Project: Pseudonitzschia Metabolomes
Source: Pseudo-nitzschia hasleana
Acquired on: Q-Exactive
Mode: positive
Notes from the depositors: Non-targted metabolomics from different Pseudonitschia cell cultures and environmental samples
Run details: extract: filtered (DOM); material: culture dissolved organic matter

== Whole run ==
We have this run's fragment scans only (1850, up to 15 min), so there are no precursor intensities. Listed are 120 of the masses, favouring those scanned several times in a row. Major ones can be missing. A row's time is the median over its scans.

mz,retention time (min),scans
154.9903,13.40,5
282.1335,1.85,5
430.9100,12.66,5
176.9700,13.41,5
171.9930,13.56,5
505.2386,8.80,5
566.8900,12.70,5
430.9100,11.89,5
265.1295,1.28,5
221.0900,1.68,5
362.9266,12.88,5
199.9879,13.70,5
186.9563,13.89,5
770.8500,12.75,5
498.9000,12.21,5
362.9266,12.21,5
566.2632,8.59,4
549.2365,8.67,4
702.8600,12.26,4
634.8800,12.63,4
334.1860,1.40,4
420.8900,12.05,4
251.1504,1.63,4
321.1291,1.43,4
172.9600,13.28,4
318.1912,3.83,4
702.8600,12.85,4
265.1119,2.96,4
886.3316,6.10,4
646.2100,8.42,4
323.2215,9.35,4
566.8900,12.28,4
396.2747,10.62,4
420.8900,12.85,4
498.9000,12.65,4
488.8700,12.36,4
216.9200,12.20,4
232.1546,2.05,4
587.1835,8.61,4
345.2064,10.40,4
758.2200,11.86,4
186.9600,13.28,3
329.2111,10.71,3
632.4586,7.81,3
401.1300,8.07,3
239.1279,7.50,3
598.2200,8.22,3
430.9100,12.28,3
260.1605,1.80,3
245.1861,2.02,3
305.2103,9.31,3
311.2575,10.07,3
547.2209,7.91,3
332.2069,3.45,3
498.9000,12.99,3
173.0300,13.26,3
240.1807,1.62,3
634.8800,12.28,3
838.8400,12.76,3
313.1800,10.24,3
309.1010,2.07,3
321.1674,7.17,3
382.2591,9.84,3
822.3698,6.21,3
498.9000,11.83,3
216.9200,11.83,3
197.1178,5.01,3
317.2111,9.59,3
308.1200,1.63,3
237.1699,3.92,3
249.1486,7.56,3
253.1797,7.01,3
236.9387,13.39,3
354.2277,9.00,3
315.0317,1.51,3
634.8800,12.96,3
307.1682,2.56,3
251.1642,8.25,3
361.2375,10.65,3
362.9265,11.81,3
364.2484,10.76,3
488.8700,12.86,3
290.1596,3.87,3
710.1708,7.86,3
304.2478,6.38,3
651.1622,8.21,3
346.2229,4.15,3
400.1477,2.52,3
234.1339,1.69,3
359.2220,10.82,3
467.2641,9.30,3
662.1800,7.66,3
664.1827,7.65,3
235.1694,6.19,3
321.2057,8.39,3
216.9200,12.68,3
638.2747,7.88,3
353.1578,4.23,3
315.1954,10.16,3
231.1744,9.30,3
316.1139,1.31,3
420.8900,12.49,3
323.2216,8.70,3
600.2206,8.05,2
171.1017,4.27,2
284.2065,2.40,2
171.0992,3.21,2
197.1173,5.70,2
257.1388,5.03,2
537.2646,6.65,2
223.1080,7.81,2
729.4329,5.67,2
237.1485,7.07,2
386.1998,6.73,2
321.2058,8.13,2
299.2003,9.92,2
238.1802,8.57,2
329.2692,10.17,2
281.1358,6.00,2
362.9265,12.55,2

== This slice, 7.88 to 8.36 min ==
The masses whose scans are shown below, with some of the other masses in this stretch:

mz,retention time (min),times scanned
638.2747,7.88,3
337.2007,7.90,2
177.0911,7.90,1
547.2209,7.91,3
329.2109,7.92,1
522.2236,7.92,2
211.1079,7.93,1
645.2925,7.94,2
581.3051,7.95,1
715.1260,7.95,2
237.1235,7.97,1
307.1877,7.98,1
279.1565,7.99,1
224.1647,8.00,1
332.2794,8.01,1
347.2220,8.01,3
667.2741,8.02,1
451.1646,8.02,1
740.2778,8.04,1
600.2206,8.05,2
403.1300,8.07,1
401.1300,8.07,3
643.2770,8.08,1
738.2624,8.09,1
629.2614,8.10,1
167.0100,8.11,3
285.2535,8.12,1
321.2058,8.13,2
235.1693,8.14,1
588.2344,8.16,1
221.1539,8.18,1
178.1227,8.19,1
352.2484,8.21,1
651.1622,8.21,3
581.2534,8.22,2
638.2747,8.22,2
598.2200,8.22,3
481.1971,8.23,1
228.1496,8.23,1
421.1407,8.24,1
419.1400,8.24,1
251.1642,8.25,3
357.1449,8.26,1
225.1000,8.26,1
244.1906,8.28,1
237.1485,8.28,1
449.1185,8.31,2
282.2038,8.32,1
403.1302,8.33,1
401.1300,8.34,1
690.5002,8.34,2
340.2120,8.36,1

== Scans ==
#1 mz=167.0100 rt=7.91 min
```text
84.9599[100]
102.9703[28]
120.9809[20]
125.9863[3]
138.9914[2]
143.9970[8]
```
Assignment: Likely calcium adduct ion: CaC3H8N2O2Na+.

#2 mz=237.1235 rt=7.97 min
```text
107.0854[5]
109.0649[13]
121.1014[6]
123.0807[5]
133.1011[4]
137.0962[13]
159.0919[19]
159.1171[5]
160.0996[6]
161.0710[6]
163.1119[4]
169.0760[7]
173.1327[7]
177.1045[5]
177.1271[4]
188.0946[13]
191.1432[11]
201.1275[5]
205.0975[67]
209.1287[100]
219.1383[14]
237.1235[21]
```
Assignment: C12H17N2O3+; most likely C12H16N2O3 as [M+H]+. No structure assigned.
Peak formulas, by exact mass:
- 237.1235 C12H17N2O3+ (precursor)
- 209.1287 C11H17N2O2+ (loss of CO)
- 205.0975 C11H13N2O2+ (loss of CH4O)
- 188.0946 C11H12N2O+•
- 169.0760 C11H9N2+
- 163.1119 C11H15O+ (loss of CH2N2O2)
- 161.0710 C9H9N2O+ (loss of C3H8O2)
- 159.0919 C10H11N2+ (loss of C2H6O3)
- 137.0962 C9H13O+
- 123.0807 C8H11O+
- 121.1014 C9H13+
- 109.0649 C7H9O+
- 107.0854 C8H11+
Ranked candidates for C12H16N2O3 [M+H]+:
- COCCN(C)c1ccc2c(c1)NC(=O)C2O 0.07
- 8-methoxy-4-(2-methoxyethyl)-1,3-dihydroquinoxalin-2-one, COCCN1CC(=O)Nc2c(OC)cccc21 0.03
- other 0.90

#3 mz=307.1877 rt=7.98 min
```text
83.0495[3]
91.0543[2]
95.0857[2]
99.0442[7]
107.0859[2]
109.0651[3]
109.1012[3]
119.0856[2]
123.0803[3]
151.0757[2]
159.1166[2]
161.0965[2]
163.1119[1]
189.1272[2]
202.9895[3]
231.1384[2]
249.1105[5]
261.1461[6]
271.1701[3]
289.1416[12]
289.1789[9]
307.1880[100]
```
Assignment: Neutral losses: C2H6O to 261.1461. By mass alone: 123.0803 C8H11O+, 109.1012 C8H13+, 109.0651 C7H9O+, 107.0859 C8H11+, 99.0442 C5H7O2+, 95.0857 C7H11+, 91.0543 C7H7+, 83.0495 C5H7O+.

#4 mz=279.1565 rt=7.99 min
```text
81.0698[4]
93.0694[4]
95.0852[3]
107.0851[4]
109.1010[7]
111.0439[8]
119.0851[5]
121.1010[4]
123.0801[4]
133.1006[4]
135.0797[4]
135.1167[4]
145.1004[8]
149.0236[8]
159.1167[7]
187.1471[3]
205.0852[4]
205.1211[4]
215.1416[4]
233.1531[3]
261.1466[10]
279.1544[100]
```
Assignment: Formula candidates: C14H24NaO4+, score 0.15. Neutral losses: H2O to 261.1466, CH2O2 + H2O to 215.1416. By mass alone: 135.1167 C10H15+, 121.1010 C9H13+, 111.0439 C6H7O2+, 109.1010 C8H13+, 107.0851 C8H11+, 95.0852 C7H11+, 93.0694 C7H9+, 81.0698 C6H9+.

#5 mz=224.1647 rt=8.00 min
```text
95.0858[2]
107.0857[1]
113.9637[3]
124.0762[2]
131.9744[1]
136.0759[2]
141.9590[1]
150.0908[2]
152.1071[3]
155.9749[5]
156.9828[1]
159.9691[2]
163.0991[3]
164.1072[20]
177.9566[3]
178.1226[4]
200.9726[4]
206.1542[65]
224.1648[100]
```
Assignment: C13H22NO2+; most likely C13H21NO2 as [M+H]+. No structure assigned.
Peak formulas, by exact mass:
- 224.1648 C13H22NO2+ (precursor)
- 206.1542 C13H20NO+ (loss of H2O)
- 178.1226 C11H16NO+ (loss of C2H6O)
- 164.1072 C10H14NO+ (loss of C3H8O)
- 152.1071 C9H14NO+ (loss of C4H8O)

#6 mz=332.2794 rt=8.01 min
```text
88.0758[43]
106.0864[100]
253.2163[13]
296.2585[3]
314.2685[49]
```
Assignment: C18H38NO4+; most likely C18H37NO4 as [M+H]+. No structure assigned. Class: Fatty Acyls.
Peak formulas, by exact mass:
- 314.2685 C18H36NO3+ (loss of H2O)
- 253.2163 C16H29O2+
- 106.0864 C4H12NO2+
- 88.0758 C4H10NO+
Ranked candidates for C18H37NO4 [M+H]+:
- O=C(CCCCCCCCCCCCCO)N(CCO)CCO (in silico) 0.07
- CCCCCCC(O)CCCCCCC(=O)N(CCO)CCO (in silico) 0.03
- other 0.90

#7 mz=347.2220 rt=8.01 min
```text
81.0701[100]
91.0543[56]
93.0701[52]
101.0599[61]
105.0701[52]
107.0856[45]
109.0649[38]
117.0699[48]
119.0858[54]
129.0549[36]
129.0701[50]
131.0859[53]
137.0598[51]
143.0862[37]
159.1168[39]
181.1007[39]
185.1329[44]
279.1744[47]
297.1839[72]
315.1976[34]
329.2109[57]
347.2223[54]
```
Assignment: Composition C21H31O4+; not identified further.
Peak formulas, by exact mass:
- 347.2223 C21H31O4+ (precursor)
- 329.2109 C21H29O3+ (loss of H2O)
- 279.1744 C20H23O+
- 185.1329 C14H17+
- 181.1007 C14H13+
- 159.1168 C12H15+
- 143.0862 C11H11+
- 137.0598 C8H9O2+
- 131.0859 C10H11+
- 129.0701 C10H9+
- 129.0549 C6H9O3+
- 119.0858 C9H11+
- 117.0699 C9H9+
- 109.0649 C7H9O+
- 107.0856 C8H11+
- 105.0701 C8H9+
- 101.0599 C5H9O2+
- 93.0701 C7H9+
- 91.0543 C7H7+
- 81.0701 C6H9+

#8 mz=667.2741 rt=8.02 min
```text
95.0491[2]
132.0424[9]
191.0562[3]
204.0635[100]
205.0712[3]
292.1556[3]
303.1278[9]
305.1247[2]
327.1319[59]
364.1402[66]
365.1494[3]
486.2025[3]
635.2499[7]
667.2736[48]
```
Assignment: C35H40N4NaO8+; most likely C35H40N4O8 as [M+Na]+. No structure assigned. Class: Tetrapyrroles and derivatives. This ion alone may not settle the call.
Peak formulas, by exact mass:
- 667.2736 C35H40N4NaO8+ (precursor)
- 635.2499 C34H36N4NaO7+ (loss of CH4O)
- 364.1402 C18H22NO7+
- 327.1319 C16H20N2NaO4+
- 303.1278 C9H20N4NaO6+
- 204.0635 C9H11NNaO3+
- 132.0424 C6H7NNaO+

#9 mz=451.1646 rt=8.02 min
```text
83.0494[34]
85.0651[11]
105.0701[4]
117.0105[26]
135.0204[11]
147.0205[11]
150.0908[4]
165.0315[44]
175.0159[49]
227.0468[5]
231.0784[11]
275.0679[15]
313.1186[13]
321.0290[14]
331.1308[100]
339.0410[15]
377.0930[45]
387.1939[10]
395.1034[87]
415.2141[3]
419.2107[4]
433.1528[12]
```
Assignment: Ion formula probably C19H33O8P2+.
Peak formulas, by exact mass:
- 433.1528 C19H31O7P2+ (loss of H2O)
- 395.1034 C15H25O8P2+ (loss of C4H8)
- 377.0930 C15H23O7P2+ (loss of C4H10O)
- 321.0290 C11H15O7P2+
- 231.0784 C10H16O4P+
- 227.0468 C10H12O4P+
- 175.0159 C6H8O4P+
- 165.0315 C5H10O4P+
- 147.0205 C5H8O3P+
- 135.0204 C4H8O3P+
- 85.0651 C5H9O+
- 83.0494 C5H7O+

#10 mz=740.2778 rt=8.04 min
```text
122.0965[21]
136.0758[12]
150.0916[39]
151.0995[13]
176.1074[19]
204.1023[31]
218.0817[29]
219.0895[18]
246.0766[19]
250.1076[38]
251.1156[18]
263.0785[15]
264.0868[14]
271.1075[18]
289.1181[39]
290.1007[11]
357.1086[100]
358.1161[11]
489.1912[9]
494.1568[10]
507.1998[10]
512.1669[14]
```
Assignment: By mass alone: 150.0916 C9H12NO+, 136.0758 C8H10NO+, 122.0965 C8H12N+.

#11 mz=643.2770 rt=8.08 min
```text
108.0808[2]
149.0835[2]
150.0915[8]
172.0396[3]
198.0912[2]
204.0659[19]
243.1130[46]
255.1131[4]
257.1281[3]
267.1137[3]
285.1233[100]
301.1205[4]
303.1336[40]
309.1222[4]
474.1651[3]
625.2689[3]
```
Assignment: Ion formula probably C35H39N4O8+. Class: Tetrapyrroles and derivatives.
Peak formulas, by exact mass:
- 303.1336 C16H19N2O4+
- 285.1233 C16H17N2O3+
- 243.1130 C14H15N2O2+
- 204.0659 C11H10NO3+
- 150.0915 C9H12NO+

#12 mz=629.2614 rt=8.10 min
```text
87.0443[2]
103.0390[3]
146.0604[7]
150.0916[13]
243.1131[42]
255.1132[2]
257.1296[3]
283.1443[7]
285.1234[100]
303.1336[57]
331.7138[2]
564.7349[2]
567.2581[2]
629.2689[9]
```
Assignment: Ion formula probably C34H37N4O8+.
Peak formulas, by exact mass:
- 303.1336 C16H19N2O4+
- 285.1234 C16H17N2O3+
- 283.1443 C17H19N2O2+
- 243.1131 C14H15N2O2+
- 150.0916 C9H12NO+
- 146.0604 C9H8NO+

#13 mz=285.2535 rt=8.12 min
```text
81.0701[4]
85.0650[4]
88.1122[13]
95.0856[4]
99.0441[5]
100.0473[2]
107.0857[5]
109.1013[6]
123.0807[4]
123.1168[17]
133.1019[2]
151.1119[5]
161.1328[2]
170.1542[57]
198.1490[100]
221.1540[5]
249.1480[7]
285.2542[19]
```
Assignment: [M+H]+ of C16H32N2O2; best candidate, uncertain: N,N'-dipentylhexanediamide, CCCCCNC(=O)CCCCC(=O)NCCCCC. Class: Fatty Acyls.
Peak formulas, by exact mass:
- 285.2542 C16H33N2O2+ (precursor)
- 198.1490 C11H20NO2+ (loss of C5H13N)
- 170.1542 C10H20NO+
- 151.1119 C10H15O+
- 123.1168 C9H15+
- 109.1013 C8H13+
- 107.0857 C8H11+
- 99.0441 C5H7O2+
- 88.1122 C5H14N+
- 81.0701 C6H9+
Ranked candidates for C16H32N2O2 [M+H]+:
- N,N'-dipentylhexanediamide, CCCCCNC(=O)CCCCC(=O)NCCCCC 0.55
- N,N'-bis(3-methylbutyl)hexanediamide, CC(C)CCNC(=O)CCCCC(=O)NCCC(C)C 0.06
- other 0.39

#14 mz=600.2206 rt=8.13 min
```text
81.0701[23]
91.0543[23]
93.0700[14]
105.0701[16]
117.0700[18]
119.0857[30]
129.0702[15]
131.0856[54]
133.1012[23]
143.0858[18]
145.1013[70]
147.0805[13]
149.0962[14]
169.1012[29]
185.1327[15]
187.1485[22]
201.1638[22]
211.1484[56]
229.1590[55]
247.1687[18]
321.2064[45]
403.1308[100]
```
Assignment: Formula candidates: C32H35NNaO9+, score 0.24. By mass alone: 169.1012 C13H13+, 149.0962 C10H13O+, 145.1013 C11H13+, 143.0858 C11H11+, 133.1012 C10H13+, 131.0856 C10H11+, 129.0702 C10H9+, 119.0857 C9H11+, 117.0700 C9H9+, 105.0701 C8H9+, 93.0700 C7H9+, 91.0543 C7H7+, 81.0701 C6H9+.

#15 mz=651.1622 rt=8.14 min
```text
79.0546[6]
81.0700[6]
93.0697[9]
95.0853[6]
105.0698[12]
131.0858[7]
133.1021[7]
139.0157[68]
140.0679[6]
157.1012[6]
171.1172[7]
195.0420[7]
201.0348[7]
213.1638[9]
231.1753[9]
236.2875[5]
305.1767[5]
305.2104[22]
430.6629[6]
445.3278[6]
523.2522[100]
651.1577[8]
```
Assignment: By mass alone: 171.1172 C13H15+, 157.1012 C12H13+, 131.0858 C10H11+, 105.0698 C8H9+, 95.0853 C7H11+, 93.0697 C7H9+, 81.0700 C6H9+, 79.0546 C6H7+.

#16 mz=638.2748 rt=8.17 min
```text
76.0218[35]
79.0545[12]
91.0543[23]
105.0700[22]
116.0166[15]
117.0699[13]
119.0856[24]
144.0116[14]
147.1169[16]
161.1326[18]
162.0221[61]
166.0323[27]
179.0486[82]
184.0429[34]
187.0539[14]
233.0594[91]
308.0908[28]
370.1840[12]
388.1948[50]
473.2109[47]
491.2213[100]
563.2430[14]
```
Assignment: C30H44N3O10S+; most likely C30H43N3O10S as [M+H]+. No structure assigned. Class: Carboxylic acids and derivatives.
Peak formulas, by exact mass:
- 563.2430 C28H39N2O8S+ (loss of C2H5NO2)
- 491.2213 C25H35N2O6S+
- 473.2109 C25H33N2O5S+
- 388.1948 C22H30NO3S+
- 370.1840 C22H28NO2S+
- 308.0908 C10H18N3O6S+
- 184.0429 C8H10NO2S+
- 166.0323 C8H8NOS+
- 162.0221 C5H8NO3S+
- 161.1326 C12H17+
- 147.1169 C11H15+
- 144.0116 C5H6NO2S+
- 119.0856 C9H11+
- 117.0699 C9H9+
- 116.0166 C4H6NOS+
- 105.0700 C8H9+
- 91.0543 C7H7+
- 79.0545 C6H7+
- 76.0218 C2H6NS+

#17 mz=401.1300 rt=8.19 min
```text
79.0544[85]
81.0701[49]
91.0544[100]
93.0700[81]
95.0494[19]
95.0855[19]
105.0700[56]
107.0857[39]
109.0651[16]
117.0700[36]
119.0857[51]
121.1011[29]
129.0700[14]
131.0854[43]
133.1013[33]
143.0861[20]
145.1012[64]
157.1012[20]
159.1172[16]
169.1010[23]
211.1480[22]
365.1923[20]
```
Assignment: Formula candidates: C26H22ClO2+, score 0.43; C14H25O13+, score 0.39. By mass alone: 169.1010 C13H13+, 159.1172 C12H15+, 157.1012 C12H13+, 145.1012 C11H13+, 143.0861 C11H11+, 133.1013 C10H13+, 131.0854 C10H11+, 129.0700 C10H9+, 121.1011 C9H13+, 119.0857 C9H11+, 117.0700 C9H9+, 109.0651 C7H9O+, 107.0857 C8H11+, 105.0700 C8H9+, 95.0855 C7H11+, 95.0494 C6H7O+, 93.0700 C7H9+, 91.0544 C7H7+, 81.0701 C6H9+, 79.0544 C6H7+.

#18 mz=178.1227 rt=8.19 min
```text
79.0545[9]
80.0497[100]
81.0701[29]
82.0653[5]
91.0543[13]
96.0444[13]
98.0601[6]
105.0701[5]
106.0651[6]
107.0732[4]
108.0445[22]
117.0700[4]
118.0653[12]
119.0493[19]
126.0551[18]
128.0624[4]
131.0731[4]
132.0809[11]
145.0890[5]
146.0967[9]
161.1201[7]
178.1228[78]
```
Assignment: Composition C11H16NO+; not identified further.
Peak formulas, by exact mass:
- 178.1228 C11H16NO+ (precursor)
- 146.0967 C10H12N+ (loss of CH4O)
- 132.0809 C9H10N+ (loss of C2H6O)
- 119.0493 C8H7O+ (loss of C3H9N)
- 118.0653 C8H8N+ (loss of C3H8O)
- 117.0700 C9H9+ (loss of C2H7NO)
- 108.0445 C6H6NO+ (loss of C5H10)
- 106.0651 C7H8N+ (loss of C4H8O)
- 105.0701 C8H9+ (loss of C3H7NO)
- 98.0601 C5H8NO+ (loss of C6H8)
- 96.0444 C5H6NO+ (loss of C6H10)
- 91.0543 C7H7+ (loss of C4H9NO)
- 82.0653 C5H8N+ (loss of C6H8O)
- 81.0701 C6H9+ (loss of C5H7NO)
- 80.0497 C5H6N+ (loss of C6H10O)
- 79.0545 C6H7+ (loss of C5H9NO)

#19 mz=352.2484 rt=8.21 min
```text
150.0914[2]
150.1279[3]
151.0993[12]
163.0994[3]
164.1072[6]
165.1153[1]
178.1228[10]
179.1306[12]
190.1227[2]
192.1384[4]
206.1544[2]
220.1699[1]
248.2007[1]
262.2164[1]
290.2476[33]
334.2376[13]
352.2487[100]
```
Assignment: Composition C20H34NO4+; not identified further.
Peak formulas, by exact mass:
- 352.2487 C20H34NO4+ (precursor)
- 334.2376 C20H32NO3+ (loss of H2O)
- 290.2476 C19H32NO+ (loss of CH2O3)
- 206.1544 C13H20NO+
- 192.1384 C12H18NO+
- 190.1227 C12H16NO+
- 179.1306 C11H17NO+•
- 178.1228 C11H16NO+
- 164.1072 C10H14NO+
- 151.0993 C9H13NO+•
- 150.1279 C10H16N+
- 150.0914 C9H12NO+

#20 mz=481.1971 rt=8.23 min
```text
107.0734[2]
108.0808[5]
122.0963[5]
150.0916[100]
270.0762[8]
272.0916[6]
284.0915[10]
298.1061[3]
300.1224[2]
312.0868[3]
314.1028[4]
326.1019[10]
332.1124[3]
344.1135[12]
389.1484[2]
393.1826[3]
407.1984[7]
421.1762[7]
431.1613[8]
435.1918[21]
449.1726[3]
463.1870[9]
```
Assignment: C26H29N2O7+; most likely C26H28N2O7 as [M+H]+. No structure assigned.
Peak formulas, by exact mass:
- 463.1870 C26H27N2O6+ (loss of H2O)
- 435.1918 C25H27N2O5+ (loss of CH2O2)
- 431.1613 C25H23N2O5+
- 421.1762 C24H25N2O5+ (loss of C2H4O2)
- 407.1984 C24H27N2O4+ (loss of C2H2O3)
- 344.1135 C18H18NO6+
- 326.1019 C18H16NO5+
- 284.0915 C16H14NO4+
- 272.0916 C15H14NO4+
- 270.0762 C15H12NO4+
- 150.0916 C9H12NO+
- 122.0963 C8H12N+
- 108.0808 C7H10N+

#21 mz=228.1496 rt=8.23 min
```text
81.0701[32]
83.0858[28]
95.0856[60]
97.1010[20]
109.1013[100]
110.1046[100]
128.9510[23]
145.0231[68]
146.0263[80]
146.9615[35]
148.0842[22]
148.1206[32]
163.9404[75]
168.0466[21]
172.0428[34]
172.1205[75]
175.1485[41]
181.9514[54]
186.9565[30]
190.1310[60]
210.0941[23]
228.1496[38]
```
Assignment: Ion formula probably C14H18N3+. This scan alone may not settle the call. Some main peaks are unassigned, so the spectrum may be mixed.

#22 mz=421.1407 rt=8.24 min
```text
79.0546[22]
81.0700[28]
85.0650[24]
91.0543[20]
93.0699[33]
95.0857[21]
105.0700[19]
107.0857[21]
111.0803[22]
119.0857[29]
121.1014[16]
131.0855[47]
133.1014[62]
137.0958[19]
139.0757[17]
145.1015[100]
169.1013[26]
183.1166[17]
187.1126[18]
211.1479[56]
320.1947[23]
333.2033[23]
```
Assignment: Formula candidates: C21H26O7P+, score 0.20; C23H21N2O6+, score 0.08. By mass alone: 169.1013 C13H13+, 145.1015 C11H13+, 139.0757 C8H11O2+, 133.1014 C10H13+, 131.0855 C10H11+, 121.1014 C9H13+, 119.0857 C9H11+, 111.0803 C7H11O+, 107.0857 C8H11+, 105.0700 C8H9+, 95.0857 C7H11+, 93.0699 C7H9+, 91.0543 C7H7+, 85.0650 C5H9O+, 81.0700 C6H9+, 79.0546 C6H7+.

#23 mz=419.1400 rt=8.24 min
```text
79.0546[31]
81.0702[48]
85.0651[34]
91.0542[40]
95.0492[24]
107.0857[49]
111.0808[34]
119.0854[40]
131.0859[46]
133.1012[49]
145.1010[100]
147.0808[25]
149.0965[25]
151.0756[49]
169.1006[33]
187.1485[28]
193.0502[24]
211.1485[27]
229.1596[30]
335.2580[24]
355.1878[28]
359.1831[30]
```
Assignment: By mass alone: 149.0965 C10H13O+, 145.1010 C11H13+, 133.1012 C10H13+, 131.0859 C10H11+, 119.0854 C9H11+, 111.0808 C7H11O+, 107.0857 C8H11+, 95.0492 C6H7O+, 91.0542 C7H7+, 85.0651 C5H9O+, 81.0702 C6H9+, 79.0546 C6H7+.

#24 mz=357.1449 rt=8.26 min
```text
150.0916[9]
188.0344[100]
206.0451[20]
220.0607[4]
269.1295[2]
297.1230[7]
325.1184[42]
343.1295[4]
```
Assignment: Ion formula probably C19H21N2O5+.
Peak formulas, by exact mass:
- 325.1184 C18H17N2O4+ (loss of CH4O)
- 297.1230 C17H17N2O3+ (loss of C2H4O2)
- 220.0607 C11H10NO4+
- 206.0451 C10H8NO4+
- 188.0344 C10H6NO3+
- 150.0916 C9H12NO+

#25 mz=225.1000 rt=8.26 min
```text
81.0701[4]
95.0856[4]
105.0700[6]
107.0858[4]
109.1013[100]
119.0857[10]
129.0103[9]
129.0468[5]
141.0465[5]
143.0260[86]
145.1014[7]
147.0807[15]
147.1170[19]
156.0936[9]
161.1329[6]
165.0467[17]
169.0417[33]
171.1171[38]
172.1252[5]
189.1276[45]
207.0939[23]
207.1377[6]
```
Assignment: By mass alone: 145.1014 C11H13+, 119.0857 C9H11+, 109.1013 C8H13+, 105.0700 C8H9+.

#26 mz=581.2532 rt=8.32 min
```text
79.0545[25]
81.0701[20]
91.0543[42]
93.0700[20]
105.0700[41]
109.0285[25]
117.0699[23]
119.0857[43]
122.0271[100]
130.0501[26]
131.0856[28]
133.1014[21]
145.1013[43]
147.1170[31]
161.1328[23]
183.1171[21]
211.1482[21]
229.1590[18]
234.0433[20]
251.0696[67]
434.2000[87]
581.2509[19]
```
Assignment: Formula candidates: C28H41N2O9S+, score 0.27. By mass alone: 161.1328 C12H17+, 147.1170 C11H15+, 145.1013 C11H13+, 133.1014 C10H13+, 131.0856 C10H11+, 130.0501 C5H8NO3+, 119.0857 C9H11+, 117.0699 C9H9+, 109.0285 C6H5O2+, 105.0700 C8H9+, 93.0700 C7H9+, 91.0543 C7H7+, 81.0701 C6H9+, 79.0545 C6H7+.

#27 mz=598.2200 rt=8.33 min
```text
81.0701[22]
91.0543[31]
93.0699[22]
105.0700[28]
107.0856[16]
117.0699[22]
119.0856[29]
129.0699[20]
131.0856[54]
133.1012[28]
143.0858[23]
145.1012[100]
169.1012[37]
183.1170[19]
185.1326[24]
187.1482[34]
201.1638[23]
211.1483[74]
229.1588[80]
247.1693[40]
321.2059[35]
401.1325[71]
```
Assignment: Formula candidates: C20H40NO19+, score 0.39; C31H37NO9P+, score 0.12. By mass alone: 169.1012 C13H13+, 145.1012 C11H13+, 143.0858 C11H11+, 133.1012 C10H13+, 131.0856 C10H11+, 129.0699 C10H9+, 119.0856 C9H11+, 117.0699 C9H9+, 107.0856 C8H11+, 105.0700 C8H9+, 93.0699 C7H9+, 91.0543 C7H7+, 81.0701 C6H9+.

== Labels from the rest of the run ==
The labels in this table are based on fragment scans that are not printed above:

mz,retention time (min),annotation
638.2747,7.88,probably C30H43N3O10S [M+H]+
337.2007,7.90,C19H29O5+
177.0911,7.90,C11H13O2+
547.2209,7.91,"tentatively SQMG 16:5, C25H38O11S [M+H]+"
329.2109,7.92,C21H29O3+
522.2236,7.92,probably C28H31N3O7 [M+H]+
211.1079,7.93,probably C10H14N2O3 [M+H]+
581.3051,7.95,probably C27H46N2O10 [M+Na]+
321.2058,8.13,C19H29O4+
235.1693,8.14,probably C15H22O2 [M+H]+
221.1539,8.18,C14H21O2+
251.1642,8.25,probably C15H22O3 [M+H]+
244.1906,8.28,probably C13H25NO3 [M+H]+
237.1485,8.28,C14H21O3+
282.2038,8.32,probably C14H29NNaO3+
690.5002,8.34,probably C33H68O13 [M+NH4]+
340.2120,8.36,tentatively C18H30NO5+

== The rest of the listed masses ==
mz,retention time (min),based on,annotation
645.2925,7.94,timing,probably [M+H]+ of the molecule that gives 667.2741 (C35H40N4O8)
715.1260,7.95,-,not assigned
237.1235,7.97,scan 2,probably C12H16N2O3 [M+H]+
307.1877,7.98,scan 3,not assigned
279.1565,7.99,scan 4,not assigned
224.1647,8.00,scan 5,probably C13H21NO2 [M+H]+
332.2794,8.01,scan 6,probably C18H37NO4 [M+H]+
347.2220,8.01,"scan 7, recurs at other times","C21H31O4+ (perhaps background, or a peak's tail)"
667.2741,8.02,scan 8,probably C35H40N4O8 [M+Na]+
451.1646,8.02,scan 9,tentatively C19H33O8P2+
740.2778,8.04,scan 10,not assigned
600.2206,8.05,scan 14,not assigned
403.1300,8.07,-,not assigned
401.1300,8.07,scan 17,not assigned
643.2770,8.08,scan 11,tentatively C35H39N4O8+
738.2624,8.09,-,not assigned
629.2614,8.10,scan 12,tentatively C34H37N4O8+
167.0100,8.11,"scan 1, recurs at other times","probably a calcium adduct ion (perhaps background, or a peak's tail)"
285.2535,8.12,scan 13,"tentatively N,N'-dipentylhexanediamide, C16H32N2O2 [M+H]+, usually a lab contaminant"
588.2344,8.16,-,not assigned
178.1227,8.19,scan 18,C11H16NO+
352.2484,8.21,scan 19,C20H34NO4+
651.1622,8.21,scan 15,not assigned
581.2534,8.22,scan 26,not assigned
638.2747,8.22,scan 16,probably C30H43N3O10S [M+H]+
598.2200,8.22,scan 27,not assigned
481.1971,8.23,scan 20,probably C26H28N2O7 [M+H]+
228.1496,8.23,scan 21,tentatively C14H18N3+ (the spectrum may be mixed)
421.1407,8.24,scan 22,not assigned
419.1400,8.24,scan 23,not assigned
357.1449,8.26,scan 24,tentatively C19H21N2O5+
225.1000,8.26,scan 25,not assigned
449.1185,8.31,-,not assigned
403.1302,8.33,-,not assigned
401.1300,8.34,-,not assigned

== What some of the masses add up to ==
- At 8.02 min, 2 masses probably come from one molecule, C35H40N4O8: 667.2741 [M+Na]+ and 645.2925 [M+H]+.